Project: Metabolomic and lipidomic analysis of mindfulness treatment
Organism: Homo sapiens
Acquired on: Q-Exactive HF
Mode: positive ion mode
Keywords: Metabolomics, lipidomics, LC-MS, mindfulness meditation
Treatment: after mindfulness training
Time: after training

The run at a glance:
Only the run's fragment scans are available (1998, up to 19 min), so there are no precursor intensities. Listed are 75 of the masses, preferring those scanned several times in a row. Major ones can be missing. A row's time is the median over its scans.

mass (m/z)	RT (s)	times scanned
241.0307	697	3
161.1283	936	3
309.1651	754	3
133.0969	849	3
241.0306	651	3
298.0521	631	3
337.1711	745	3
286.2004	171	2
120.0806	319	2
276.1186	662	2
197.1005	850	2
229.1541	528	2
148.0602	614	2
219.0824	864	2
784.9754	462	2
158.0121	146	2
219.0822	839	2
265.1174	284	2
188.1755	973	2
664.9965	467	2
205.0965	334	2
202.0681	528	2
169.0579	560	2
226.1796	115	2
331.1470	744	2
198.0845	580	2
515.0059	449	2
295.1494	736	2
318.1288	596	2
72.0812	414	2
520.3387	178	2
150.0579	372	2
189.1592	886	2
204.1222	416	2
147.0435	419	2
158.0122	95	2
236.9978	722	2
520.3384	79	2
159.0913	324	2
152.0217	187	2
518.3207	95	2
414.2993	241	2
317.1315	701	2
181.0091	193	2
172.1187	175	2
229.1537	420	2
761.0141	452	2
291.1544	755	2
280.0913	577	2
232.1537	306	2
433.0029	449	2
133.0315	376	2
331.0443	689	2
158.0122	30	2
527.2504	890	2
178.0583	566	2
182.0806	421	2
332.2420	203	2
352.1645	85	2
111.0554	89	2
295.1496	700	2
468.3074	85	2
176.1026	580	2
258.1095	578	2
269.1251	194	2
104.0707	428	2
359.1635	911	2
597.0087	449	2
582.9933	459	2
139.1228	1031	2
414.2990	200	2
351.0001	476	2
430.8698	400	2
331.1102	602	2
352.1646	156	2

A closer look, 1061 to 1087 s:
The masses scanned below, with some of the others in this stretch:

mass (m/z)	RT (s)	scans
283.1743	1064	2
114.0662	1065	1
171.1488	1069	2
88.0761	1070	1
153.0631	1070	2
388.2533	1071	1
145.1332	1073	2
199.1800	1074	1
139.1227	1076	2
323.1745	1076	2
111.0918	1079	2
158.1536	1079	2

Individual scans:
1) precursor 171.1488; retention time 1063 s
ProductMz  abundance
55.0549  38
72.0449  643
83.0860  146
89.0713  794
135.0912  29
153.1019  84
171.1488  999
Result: Peaks explained: 89.0713 C3H9N2O+, 83.0860 C6H11+, 72.0449 C3H6NO+. C9H19N2O+; most likely C9H18N2O as [M+H]+. No structure assigned.
Structure candidates for C9H18N2O [M+H]+, most likely first: 3-Cyclohexyl-1,1-dimethylurea, CN(C)C(=O)NC1CCCCC1: 28% | other: 72%

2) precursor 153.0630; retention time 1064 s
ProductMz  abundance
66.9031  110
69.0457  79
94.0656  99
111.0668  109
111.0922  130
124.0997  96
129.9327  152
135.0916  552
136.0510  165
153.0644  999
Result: Fragments with one fitting formula: 111.0668 C4H7N4+, 94.0656 C6H8N+. Formula: undetermined. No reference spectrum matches.

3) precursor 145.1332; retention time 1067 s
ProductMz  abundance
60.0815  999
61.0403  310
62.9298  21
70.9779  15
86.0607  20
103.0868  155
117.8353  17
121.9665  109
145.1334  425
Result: Mass differences fit C3H6 to 103.0868. Assigned product ions: 103.0868 C4H11N2O+, 60.0815 C3H10N+. Tentatively 1,3-Dipropan-2-ylurea, CC(C)NC(=O)NC(C)C or a related isomer (C7H16N2O, [M+H]+). Likely class: Organic carbonic acids and derivatives.
Structure candidates for C7H16N2O [M+H]+, most likely first: 1,3-Dipropan-2-ylurea, CC(C)NC(=O)NC(C)C: 50% | other: 50%

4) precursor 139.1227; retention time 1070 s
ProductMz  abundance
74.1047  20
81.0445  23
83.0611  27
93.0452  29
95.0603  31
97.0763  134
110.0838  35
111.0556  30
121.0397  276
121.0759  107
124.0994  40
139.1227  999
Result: Mass differences fit C3H6 to 97.0763. Assigned product ions: 97.0763 C5H9N2+, 95.0603 C5H7N2+, 83.0611 C4H7N2+. Ion formula probably C8H15N2+.

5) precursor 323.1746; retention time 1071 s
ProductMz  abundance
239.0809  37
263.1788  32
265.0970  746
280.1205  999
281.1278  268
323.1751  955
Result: Mass differences fit C3H6 to 281.1278. Assigned product ions: 281.1278 C17H17N2O2+, 265.0970 C16H13N2O2+. [M+H]+ of C20H22N2O2, probably 1,4-Bis(N-isopropylamino)anthraquinone, CC(C)Nc1ccc(NC(C)C)c2c1C(=O)c1ccccc1C2=O. Likely class: Anthracenes.
Structure candidates for C20H22N2O2 [M+H]+, most likely first: 1,4-Bis(N-isopropylamino)anthraquinone, CC(C)Nc1ccc(NC(C)C)c2c1C(=O)c1ccccc1C2=O: 82% | other: 18%

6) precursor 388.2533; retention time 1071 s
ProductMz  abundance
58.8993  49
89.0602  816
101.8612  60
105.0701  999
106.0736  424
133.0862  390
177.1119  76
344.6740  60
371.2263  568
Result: [M+NH4]+ of C16H34O9, probably Octaethylene glycol, OCCOCCOCCOCCOCCOCCOCCOCCO.
Structure candidates for C16H34O9 [M+NH4]+, most likely first: Octaethylene glycol, OCCOCCOCCOCCOCCOCCOCCOCCO: 79% | other: 21%

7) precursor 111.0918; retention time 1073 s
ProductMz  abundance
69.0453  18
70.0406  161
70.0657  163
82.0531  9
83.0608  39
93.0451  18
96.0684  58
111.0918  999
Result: Mass differences fit C2H4 to 83.0608, C3H6 to 69.0453. Ion formula probably C6H11N2+.

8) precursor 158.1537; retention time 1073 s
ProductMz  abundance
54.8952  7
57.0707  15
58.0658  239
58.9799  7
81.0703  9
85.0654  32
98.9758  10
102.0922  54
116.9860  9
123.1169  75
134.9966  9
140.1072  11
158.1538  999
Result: Mass differences fit H2O + NH3 to 123.1169, C4H8 to 102.0922. Fragments: 123.1169 C9H15+, 102.0922 C5H12NO+, 85.0654 C5H9O+, 58.0658 C3H8N+, 57.0707 C4H9+. [M+H]+ of C9H19NO, probably 2,2,6,6-Tetramethyl-4-piperidinol, CC1(C)CC(O)CC(C)(C)N1.
Structure candidates for C9H19NO [M+H]+, most likely first: 2,2,6,6-Tetramethyl-4-piperidinol, CC1(C)CC(O)CC(C)(C)N1: 76% | other: 24%

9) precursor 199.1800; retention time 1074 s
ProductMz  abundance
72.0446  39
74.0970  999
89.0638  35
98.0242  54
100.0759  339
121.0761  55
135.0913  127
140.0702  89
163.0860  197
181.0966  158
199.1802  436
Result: Assigned product ions: 100.0759 C5H10NO+, 74.0970 C4H12N+. C11H23N2O+; most likely C11H22N2O as [M+H]+. No structure assigned. Likely class: Organic carbonic acids and derivatives.
Structure candidates for C11H22N2O [M+H]+, most likely first: 3-cyclohexyl-1,1-diethylurea, CCN(CC)C(=O)NC1CCCCC1: 13% | 3-(cyclopentylmethyl)-1,1-diethylurea, CCN(CC)C(=O)NCC1CCCC1: 5% | other: 82%

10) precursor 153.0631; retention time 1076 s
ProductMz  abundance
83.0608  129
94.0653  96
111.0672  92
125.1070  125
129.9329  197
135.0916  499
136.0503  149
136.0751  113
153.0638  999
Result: Fragments with one fitting formula: 83.0608 C4H7N2+. Formula: undetermined. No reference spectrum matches.

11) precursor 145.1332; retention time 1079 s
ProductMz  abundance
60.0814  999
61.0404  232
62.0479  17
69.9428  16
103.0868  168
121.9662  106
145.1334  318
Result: Mass differences fit C3H6 to 103.0868. Assigned product ions: 103.0868 C4H11N2O+, 60.0814 C3H10N+. Tentatively 1,3-Dipropan-2-ylurea, CC(C)NC(=O)NC(C)C or a related isomer (C7H16N2O, [M+H]+). Likely class: Organic carbonic acids and derivatives.
Structure candidates for C7H16N2O [M+H]+, most likely first: 1,3-Dipropan-2-ylurea, CC(C)NC(=O)NC(C)C: 50% | other: 50%

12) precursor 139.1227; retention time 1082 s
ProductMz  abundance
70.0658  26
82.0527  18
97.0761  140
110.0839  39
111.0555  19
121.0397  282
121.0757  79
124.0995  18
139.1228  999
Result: Mass differences fit C3H6 to 97.0761. Fragments: 97.0761 C5H9N2+, 70.0658 C4H8N+. Ion formula probably C8H15N2+.

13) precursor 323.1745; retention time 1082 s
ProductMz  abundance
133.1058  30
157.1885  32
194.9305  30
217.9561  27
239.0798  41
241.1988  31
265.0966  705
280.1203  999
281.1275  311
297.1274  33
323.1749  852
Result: Mass differences fit C3H6 to 281.1275. [M+H]+ of C20H22N2O2, probably 1,4-Bis(N-isopropylamino)anthraquinone, CC(C)Nc1ccc(NC(C)C)c2c1C(=O)c1ccccc1C2=O. Likely class: Anthracenes.
Structure candidates for C20H22N2O2 [M+H]+, most likely first: 1,4-Bis(N-isopropylamino)anthraquinone, CC(C)Nc1ccc(NC(C)C)c2c1C(=O)c1ccccc1C2=O: 82% | other: 18%

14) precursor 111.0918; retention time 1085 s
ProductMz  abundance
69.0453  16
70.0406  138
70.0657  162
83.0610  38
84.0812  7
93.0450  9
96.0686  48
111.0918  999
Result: Mass differences fit C2H4 to 83.0610. Assigned ions: 83.0610 C4H7N2+, 70.0657 C4H8N+. Ion formula probably C6H11N2+.

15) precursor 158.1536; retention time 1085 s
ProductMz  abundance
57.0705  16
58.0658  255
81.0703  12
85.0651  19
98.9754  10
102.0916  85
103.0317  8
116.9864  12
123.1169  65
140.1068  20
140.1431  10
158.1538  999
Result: Mass differences fit H2O + NH3 to 123.1169, C4H8 to 102.0916. Peaks explained: 123.1169 C9H15+, 102.0916 C5H12NO+, 85.0651 C5H9O+, 81.0703 C6H9+, 58.0658 C3H8N+, 57.0705 C4H9+. [M+H]+ of C9H19NO, probably 2,2,6,6-Tetramethyl-4-piperidinol, CC1(C)CC(O)CC(C)(C)N1.
Structure candidates for C9H19NO [M+H]+, most likely first: 2,2,6,6-Tetramethyl-4-piperidinol, CC1(C)CC(O)CC(C)(C)N1: 77% | other: 23%

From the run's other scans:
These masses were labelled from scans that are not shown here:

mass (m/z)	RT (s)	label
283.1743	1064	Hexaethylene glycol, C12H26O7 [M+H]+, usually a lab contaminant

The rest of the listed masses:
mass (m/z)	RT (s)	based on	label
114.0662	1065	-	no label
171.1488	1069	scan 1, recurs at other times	probably C9H18N2O [M+H]+ (perhaps background, or a peak's tail)
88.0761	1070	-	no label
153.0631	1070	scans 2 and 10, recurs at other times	no label (perhaps background, or a peak's tail)
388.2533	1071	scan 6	likely Octaethylene glycol, C16H34O9 [M+NH4]+, usually a lab contaminant
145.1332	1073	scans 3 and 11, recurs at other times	tentatively 1,3-Dipropan-2-ylurea or an isomer, C7H16N2O [M+H]+, usually a lab contaminant (perhaps background, or a peak's tail)
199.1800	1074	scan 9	probably C11H22N2O [M+H]+
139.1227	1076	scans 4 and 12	tentatively C8H15N2+
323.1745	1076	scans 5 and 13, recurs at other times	likely 1,4-Bis(N-isopropylamino)anthraquinone, C20H22N2O2 [M+H]+, usually a lab contaminant (perhaps background, or a peak's tail)
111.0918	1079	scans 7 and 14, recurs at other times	tentatively C6H11N2+ (perhaps background, or a peak's tail)
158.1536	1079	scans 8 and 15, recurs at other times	likely 2,2,6,6-Tetramethyl-4-piperidinol, C9H19NO [M+H]+, usually a lab contaminant (perhaps background, or a peak's tail)